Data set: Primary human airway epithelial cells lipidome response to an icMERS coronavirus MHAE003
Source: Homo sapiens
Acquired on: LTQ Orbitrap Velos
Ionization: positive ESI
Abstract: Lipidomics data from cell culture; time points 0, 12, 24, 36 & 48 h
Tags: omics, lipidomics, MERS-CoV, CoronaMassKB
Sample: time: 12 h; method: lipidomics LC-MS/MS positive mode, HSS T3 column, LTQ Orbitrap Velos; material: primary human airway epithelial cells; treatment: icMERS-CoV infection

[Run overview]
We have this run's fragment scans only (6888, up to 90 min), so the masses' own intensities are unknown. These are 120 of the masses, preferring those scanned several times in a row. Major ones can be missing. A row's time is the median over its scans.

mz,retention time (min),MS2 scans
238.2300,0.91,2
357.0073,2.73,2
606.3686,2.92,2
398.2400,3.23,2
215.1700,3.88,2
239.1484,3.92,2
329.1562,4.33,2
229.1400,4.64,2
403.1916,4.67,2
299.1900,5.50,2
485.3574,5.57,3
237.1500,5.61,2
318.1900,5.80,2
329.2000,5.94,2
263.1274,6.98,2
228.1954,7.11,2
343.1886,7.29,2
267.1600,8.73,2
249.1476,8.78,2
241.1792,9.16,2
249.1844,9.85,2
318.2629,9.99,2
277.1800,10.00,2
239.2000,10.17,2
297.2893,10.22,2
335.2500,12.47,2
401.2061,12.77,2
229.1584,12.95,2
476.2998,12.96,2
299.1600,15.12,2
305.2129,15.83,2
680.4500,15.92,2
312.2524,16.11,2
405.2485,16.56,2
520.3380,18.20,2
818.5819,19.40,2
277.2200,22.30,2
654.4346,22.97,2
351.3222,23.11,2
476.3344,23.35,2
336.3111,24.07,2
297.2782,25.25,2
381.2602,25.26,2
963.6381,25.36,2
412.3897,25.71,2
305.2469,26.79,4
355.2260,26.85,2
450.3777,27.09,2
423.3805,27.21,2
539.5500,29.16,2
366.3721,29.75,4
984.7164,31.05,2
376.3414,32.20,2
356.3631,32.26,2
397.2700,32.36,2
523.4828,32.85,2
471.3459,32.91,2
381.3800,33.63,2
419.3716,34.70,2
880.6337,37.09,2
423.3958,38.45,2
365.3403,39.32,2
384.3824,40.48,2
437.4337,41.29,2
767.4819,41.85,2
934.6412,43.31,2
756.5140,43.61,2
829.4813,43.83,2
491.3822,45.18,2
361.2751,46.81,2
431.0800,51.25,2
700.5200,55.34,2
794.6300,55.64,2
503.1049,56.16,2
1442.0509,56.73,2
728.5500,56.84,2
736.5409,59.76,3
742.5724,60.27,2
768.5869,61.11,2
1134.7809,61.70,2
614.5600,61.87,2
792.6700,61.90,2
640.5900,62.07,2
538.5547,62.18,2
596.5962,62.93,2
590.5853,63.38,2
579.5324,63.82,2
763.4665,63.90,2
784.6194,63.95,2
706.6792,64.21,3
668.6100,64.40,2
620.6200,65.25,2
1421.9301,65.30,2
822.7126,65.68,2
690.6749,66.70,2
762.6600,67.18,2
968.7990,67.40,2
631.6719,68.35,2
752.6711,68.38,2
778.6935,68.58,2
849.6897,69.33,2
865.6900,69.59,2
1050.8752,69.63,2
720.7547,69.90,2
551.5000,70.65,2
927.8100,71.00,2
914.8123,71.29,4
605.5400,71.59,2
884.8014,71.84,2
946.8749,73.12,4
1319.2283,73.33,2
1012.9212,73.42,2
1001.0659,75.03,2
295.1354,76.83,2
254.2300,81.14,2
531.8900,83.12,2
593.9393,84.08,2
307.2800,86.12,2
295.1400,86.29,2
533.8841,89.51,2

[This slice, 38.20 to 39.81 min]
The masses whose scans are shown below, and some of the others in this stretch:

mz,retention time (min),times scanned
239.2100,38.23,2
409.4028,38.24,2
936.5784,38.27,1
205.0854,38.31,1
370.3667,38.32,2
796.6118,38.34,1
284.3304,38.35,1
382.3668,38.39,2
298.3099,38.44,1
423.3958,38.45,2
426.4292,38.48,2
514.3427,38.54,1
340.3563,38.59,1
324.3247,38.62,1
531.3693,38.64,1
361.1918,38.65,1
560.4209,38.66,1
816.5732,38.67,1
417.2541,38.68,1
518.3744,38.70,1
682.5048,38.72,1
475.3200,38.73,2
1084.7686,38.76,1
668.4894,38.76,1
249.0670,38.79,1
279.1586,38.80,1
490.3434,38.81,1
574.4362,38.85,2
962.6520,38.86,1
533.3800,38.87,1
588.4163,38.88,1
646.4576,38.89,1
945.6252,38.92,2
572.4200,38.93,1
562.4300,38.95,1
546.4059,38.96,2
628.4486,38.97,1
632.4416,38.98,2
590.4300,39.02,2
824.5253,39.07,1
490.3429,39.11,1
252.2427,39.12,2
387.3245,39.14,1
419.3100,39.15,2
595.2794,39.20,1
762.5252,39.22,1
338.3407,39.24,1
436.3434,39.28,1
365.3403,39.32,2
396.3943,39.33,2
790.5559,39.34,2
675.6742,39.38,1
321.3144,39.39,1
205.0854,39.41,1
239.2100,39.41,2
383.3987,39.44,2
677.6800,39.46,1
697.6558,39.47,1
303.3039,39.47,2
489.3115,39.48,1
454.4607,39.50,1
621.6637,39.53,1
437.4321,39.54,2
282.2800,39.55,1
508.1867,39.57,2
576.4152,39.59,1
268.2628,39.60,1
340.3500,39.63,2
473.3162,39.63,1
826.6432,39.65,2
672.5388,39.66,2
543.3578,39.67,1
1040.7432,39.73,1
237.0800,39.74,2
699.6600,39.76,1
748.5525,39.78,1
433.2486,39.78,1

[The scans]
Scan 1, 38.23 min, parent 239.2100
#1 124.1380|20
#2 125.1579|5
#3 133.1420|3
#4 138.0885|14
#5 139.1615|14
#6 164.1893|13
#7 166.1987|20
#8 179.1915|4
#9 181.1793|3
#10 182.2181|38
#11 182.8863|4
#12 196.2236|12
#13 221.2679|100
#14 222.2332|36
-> Composition C14H27N2O+; not identified further. A better scan would help confirm this. Some main peaks are unassigned, so the spectrum may be mixed.

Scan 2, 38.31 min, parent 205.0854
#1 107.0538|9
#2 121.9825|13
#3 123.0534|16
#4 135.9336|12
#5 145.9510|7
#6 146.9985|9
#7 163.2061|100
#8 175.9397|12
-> Tentative composition C12H13O3+. A better scan would help confirm this. Some main peaks are unassigned, so the spectrum may be mixed.

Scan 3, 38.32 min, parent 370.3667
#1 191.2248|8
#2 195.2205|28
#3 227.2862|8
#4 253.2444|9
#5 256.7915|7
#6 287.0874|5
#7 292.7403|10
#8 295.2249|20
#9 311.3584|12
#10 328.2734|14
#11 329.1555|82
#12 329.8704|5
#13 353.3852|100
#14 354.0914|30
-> Tentative composition C23H48NO2+. A better scan would help confirm this. Some main peaks are unassigned, so the spectrum may be mixed.

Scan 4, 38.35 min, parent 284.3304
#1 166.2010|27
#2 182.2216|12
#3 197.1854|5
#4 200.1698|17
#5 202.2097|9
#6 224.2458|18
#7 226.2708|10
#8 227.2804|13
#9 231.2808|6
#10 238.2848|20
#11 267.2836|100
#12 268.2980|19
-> Composition C19H42N+; not identified further. Some main peaks are unassigned, so the spectrum may be mixed.

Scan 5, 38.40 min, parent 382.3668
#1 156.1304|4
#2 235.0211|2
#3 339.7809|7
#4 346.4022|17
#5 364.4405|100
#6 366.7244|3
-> Tentative composition C24H48NO2+. Some main peaks are unassigned, so the spectrum may be mixed.

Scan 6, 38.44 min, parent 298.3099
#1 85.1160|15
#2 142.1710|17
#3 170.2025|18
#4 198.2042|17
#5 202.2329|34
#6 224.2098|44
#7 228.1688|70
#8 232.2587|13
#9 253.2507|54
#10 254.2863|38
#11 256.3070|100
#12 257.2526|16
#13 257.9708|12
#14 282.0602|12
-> Composition C19H40NO+; not identified further. Some main peaks are unassigned, so the spectrum may be mixed.

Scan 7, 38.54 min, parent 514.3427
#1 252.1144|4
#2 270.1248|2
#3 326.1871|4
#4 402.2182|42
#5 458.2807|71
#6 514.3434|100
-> Losses from the precursor: C4H8 to 458.2807. Ranked ion formulas (unconfirmed): C31H49NO3P+, score 0.14. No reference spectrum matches.

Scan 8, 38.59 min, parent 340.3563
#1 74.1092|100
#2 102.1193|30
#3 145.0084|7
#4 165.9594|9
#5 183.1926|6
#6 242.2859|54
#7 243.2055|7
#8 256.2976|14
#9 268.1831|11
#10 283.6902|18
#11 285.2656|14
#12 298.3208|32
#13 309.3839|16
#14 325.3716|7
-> Tentative composition C22H46NO+. Some main peaks are unassigned, so the spectrum may be mixed.

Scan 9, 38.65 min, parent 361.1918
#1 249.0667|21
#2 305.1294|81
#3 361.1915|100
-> Ion C21H30O3P+, likely [M+H]+ of C21H29O3P; structure open. Class: Benzene and substituted derivatives.
Peaks:
  361.1915 precursor
  305.1294 C17H22O3P+ loss of C4H8
  249.0667 C13H14O3P+
Chance of each structure for C21H29O3P [M+H]+:
  CC(C)(C)c1ccc(OP(C)(=O)Oc2ccc(C(C)(C)C)cc2)cc1 (20%)
  CC(C)(C)c1ccccc1OP(C)(=O)Oc1ccccc1C(C)(C)C (in silico) (4%)
  other (76%)

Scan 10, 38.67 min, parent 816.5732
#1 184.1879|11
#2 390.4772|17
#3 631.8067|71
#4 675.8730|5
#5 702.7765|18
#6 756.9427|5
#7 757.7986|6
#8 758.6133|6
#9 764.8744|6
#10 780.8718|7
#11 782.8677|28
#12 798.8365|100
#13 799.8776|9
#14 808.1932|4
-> Tentative composition C44H83NO10P+. A better scan would help confirm this. Some main peaks are unassigned, so the spectrum may be mixed.

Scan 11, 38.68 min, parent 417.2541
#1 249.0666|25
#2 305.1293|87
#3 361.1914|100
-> Ion C25H38O3P+, likely [M+H]+ of C25H37O3P; structure open. Class: Benzene and substituted derivatives. A better scan would help confirm this.
Peaks:
  361.1914 C21H30O3P+ loss of C4H8
  305.1293 C17H22O3P+
  249.0666 C13H14O3P+
Chance of each structure for C25H37O3P [M+H]+:
  CC(C)(C)c1ccc(OP(C)(=O)Oc2ccc(C(C)(C)C)cc2C(C)(C)C)cc1 (in silico) (6%)
  Cc1ccc(OP(O)Oc2ccc(C(C)(C)C)cc2C(C)(C)C)c(C(C)(C)C)c1 (4%)
  Cc1cc(C(C)(C)C)ccc1OP(O)Oc1ccc(C(C)(C)C)cc1C(C)(C)C (3%)
  other (87%)

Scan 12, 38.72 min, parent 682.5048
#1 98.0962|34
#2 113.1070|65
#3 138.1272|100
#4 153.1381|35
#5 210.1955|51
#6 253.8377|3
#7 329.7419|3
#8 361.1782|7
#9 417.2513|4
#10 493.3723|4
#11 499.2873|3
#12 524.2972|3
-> Low-mass fragments fit 153.1381 C9H17N2+, 138.1272 C9H16N+, 113.1070 C6H13N2+, 98.0962 C6H12N+. Formula: undetermined. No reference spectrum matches.

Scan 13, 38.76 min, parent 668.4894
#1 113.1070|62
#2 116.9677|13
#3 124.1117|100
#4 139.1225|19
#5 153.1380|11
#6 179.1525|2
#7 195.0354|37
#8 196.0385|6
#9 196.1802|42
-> Low-mass fragments fit 153.1380 C9H17N2+, 139.1225 C8H15N2+, 124.1117 C8H14N+, 113.1070 C6H13N2+. Formula: undetermined. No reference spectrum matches.

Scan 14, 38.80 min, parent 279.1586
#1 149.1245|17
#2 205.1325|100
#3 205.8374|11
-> Tentative composition C16H23O4+. A better scan would help confirm this. Some main peaks are unassigned, so the spectrum may be mixed.

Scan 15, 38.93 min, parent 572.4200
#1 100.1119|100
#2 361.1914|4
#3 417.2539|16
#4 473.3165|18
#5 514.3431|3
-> Low-mass fragments fit 100.1119 C6H14N+. Ranked ion formulas (unconfirmed): C35H59NO3P+, score 0.08. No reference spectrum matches.

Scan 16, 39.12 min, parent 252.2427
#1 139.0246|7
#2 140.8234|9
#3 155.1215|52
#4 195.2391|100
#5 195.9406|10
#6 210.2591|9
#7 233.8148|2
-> Composition C15H30N3+; not identified further. A better scan would help confirm this. Some main peaks are unassigned, so the spectrum may be mixed.

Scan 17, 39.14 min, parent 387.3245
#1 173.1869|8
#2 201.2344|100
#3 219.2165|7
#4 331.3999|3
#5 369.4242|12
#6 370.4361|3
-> Tentative composition C24H44NaO2+. Another ion of the same compound would help confirm this. Some main peaks are unassigned, so the spectrum may be mixed.

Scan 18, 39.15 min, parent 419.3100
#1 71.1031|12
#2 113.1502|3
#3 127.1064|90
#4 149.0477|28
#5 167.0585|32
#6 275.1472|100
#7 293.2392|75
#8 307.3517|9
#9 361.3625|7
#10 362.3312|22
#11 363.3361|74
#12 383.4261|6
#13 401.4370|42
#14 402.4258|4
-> Tentative composition C18H35N12+. A better scan would help confirm this. Some main peaks are unassigned, so the spectrum may be mixed.

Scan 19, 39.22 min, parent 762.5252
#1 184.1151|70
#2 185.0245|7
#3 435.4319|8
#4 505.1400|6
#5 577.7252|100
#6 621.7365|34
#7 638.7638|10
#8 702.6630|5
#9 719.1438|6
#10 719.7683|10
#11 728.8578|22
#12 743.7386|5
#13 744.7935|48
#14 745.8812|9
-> Tentative composition C40H77NO10P+. A better scan would help confirm this. Some main peaks are unassigned, so the spectrum may be mixed.

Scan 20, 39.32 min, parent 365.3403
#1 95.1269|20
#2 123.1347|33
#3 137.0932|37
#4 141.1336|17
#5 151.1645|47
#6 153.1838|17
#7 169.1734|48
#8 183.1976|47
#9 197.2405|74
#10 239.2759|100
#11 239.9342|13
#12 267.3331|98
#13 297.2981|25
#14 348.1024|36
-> Composition C24H45O2+; not identified further. A better scan would help confirm this. Some main peaks are unassigned, so the spectrum may be mixed.

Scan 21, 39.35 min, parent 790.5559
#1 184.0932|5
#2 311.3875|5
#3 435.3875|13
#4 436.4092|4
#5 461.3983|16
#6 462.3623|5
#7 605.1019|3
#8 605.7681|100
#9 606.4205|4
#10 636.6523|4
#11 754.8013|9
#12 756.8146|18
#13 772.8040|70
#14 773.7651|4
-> Composition C42H81NO10P+; not identified further. A better scan would help confirm this. Some main peaks are unassigned, so the spectrum may be mixed.

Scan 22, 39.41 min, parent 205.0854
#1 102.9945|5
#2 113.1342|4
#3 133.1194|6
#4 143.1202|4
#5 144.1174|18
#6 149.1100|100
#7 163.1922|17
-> Tentative composition C12H13O3+. A better scan would help confirm this. Some main peaks are unassigned, so the spectrum may be mixed.

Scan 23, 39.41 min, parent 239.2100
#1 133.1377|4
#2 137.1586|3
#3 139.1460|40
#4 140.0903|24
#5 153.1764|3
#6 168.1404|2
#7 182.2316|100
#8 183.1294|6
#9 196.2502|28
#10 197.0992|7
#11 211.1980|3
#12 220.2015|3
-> Composition C14H27N2O+; not identified further. A better scan would help confirm this. Some main peaks are unassigned, so the spectrum may be mixed.

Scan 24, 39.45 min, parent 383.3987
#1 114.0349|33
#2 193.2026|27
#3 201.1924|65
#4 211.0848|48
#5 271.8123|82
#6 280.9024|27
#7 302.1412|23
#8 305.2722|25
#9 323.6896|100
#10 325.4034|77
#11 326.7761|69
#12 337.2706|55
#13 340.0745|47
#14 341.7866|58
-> Composition C24H51N2O+; not identified further. A better scan would help confirm this. Some main peaks are unassigned, so the spectrum may be mixed.

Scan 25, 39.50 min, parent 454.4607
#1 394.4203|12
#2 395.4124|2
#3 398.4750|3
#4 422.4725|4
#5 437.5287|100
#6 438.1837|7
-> Tentative composition C29H60NO2+. Some main peaks are unassigned, so the spectrum may be mixed.

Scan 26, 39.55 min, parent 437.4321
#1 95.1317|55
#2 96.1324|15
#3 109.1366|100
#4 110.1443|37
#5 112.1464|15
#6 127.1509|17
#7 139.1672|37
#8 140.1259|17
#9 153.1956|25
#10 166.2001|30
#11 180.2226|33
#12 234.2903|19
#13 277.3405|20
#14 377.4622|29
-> Tentative composition C29H57O2+. A better scan would help confirm this. Some main peaks are unassigned, so the spectrum may be mixed.

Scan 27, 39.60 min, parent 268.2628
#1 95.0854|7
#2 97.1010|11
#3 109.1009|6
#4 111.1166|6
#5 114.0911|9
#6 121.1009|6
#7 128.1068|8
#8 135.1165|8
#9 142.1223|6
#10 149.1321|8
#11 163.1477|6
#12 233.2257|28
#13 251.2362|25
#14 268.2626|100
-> Tentatively the lipid FA 17:1 amide (C17H33NO, [M+H]+).
Peaks:
  268.2626 precursor
  251.2362 C17H31O+ loss of NH3
  233.2257 C17H29+ loss of H2O + NH3
  142.1223 C8H16NO+
  135.1165 C10H15+
  128.1068 C7H14NO+
  121.1009 C9H13+
  114.0911 C6H12NO+
  111.1166 C8H15+
  109.1009 C8H13+
  97.1010 C7H13+
  95.0854 C7H11+

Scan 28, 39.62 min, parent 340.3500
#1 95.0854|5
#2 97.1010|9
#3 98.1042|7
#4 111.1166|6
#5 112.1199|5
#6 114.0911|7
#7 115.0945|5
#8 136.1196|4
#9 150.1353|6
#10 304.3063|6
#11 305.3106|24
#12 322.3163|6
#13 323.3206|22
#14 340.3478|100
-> Low-mass fragments fit 111.1166 C8H15+, 97.1010 C7H13+, 95.0854 C7H11+. Formula: undetermined. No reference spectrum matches.

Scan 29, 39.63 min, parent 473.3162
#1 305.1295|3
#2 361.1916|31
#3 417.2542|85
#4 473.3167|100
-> Ion C29H46O3P+, likely [M+H]+ of C29H45O3P; structure open. Class: Benzene and substituted derivatives.
Peaks:
  473.3167 precursor
  417.2542 C25H38O3P+ loss of C4H8
  361.1916 C21H30O3P+

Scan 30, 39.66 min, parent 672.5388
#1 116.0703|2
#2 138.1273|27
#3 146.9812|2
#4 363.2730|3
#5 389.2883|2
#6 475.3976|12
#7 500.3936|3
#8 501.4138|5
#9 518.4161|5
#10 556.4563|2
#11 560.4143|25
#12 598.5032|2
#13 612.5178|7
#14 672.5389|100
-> Reads as inorganic or metal-containing ion. A better scan would help confirm this.

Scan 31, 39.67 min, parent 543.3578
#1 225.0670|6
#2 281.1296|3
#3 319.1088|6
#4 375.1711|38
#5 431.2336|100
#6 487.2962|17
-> Ion C33H52O4P+, likely [M+H]+ of C33H51O4P; structure open.
Peaks:
  487.2962 C29H44O4P+ loss of C4H8
  431.2336 C25H36O4P+
  375.1711 C21H28O4P+
  319.1088 C17H20O4P+
  225.0670 C11H14O3P+
Chance of each structure for C33H51O4P [M+H]+:
  CCC(C)OP1(=O)Oc2c(cc(C(C)(C)C)cc2C(C)(C)C)Cc2cc(C(C)(C)C)cc(C(C)(C)C)c2O1 (14%)
  other (86%)

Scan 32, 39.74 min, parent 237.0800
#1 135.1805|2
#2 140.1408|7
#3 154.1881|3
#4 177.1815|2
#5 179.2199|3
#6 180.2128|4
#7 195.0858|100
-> Tentative composition C10H13N4OS+. Some main peaks are unassigned, so the spectrum may be mixed.

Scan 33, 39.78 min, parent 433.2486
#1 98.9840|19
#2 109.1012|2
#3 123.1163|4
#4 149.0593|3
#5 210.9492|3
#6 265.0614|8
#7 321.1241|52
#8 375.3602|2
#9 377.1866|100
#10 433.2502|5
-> Ion C25H38O4P+, likely [M+H]+ of C25H37O4P; structure open.
Peaks:
  433.2502 precursor
  377.1866 C21H30O4P+ loss of C4H8
  321.1241 C17H22O4P+
  265.0614 C13H14O4P+
  98.9840 H4O4P+

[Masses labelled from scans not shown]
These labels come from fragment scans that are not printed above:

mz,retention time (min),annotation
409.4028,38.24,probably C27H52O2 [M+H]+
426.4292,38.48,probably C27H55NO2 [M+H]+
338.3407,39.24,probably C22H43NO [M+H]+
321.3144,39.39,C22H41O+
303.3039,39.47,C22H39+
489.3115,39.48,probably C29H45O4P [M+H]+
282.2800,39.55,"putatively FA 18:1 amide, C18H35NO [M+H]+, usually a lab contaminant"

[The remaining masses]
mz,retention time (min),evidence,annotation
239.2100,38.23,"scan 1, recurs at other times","probably C14H27N2O+ (the spectrum may be mixed) (perhaps background, or a peak's tail)"
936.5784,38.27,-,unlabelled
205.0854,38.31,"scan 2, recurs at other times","tentatively C12H13O3+ (the spectrum may be mixed) (perhaps background, or a peak's tail)"
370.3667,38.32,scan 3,tentatively C23H48NO2+ (the spectrum may be mixed)
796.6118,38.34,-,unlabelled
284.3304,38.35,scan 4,probably C19H42N+ (the spectrum may be mixed)
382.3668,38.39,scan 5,tentatively C24H48NO2+ (the spectrum may be mixed)
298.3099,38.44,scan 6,probably C19H40NO+ (the spectrum may be mixed)
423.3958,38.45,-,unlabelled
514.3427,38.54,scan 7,unlabelled
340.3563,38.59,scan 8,tentatively C22H46NO+ (the spectrum may be mixed)
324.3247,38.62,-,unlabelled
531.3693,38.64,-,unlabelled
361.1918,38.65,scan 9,probably C21H29O3P [M+H]+
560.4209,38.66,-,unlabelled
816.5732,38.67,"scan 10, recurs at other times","tentatively C44H83NO10P+ (the spectrum may be mixed) (perhaps background, or a peak's tail)"
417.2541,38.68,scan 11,probably C25H37O3P [M+H]+
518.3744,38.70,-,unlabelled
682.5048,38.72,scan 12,unlabelled
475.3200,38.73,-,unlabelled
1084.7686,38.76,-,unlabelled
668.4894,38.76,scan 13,unlabelled
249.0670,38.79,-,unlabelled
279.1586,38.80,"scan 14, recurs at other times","tentatively C16H23O4+ (the spectrum may be mixed) (perhaps background, or a peak's tail)"
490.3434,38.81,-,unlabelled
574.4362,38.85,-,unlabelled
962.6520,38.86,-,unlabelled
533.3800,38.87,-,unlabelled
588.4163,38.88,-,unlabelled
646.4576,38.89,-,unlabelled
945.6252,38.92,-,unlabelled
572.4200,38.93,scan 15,unlabelled
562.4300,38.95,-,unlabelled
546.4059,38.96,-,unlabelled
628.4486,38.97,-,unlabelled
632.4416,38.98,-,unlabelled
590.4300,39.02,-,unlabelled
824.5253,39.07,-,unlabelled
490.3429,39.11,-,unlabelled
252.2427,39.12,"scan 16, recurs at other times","probably C15H30N3+ (the spectrum may be mixed) (perhaps background, or a peak's tail)"
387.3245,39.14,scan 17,tentatively C24H44NaO2+ (the spectrum may be mixed)
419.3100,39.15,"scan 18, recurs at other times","tentatively C18H35N12+ (the spectrum may be mixed) (perhaps background, or a peak's tail)"
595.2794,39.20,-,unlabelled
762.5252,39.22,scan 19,tentatively C40H77NO10P+ (the spectrum may be mixed)
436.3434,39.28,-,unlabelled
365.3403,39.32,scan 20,probably C24H45O2+ (the spectrum may be mixed)
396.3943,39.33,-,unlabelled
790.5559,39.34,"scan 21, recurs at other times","probably C42H81NO10P+ (the spectrum may be mixed) (perhaps background, or a peak's tail)"
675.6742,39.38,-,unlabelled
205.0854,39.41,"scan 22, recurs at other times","tentatively C12H13O3+ (the spectrum may be mixed) (perhaps background, or a peak's tail)"
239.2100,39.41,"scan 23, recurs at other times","probably C14H27N2O+ (the spectrum may be mixed) (perhaps background, or a peak's tail)"
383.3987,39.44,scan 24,probably C24H51N2O+ (the spectrum may be mixed)
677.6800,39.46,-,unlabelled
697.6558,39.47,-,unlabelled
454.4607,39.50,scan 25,tentatively C29H60NO2+ (the spectrum may be mixed)
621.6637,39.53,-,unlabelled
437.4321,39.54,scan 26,tentatively C29H57O2+ (the spectrum may be mixed)
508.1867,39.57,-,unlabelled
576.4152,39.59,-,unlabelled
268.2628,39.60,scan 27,"tentatively FA 17:1 amide, C17H33NO [M+H]+, usually a lab contaminant"
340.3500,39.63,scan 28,unlabelled
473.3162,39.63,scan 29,probably C29H45O3P [M+H]+
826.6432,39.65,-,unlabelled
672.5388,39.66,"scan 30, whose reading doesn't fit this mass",unlabelled
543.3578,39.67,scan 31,probably C33H51O4P [M+H]+
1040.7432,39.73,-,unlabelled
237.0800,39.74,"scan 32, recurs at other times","tentatively C10H13N4OS+ (the spectrum may be mixed) (perhaps background, or a peak's tail)"
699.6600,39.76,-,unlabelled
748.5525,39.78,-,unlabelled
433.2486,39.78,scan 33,probably C25H37O4P [M+H]+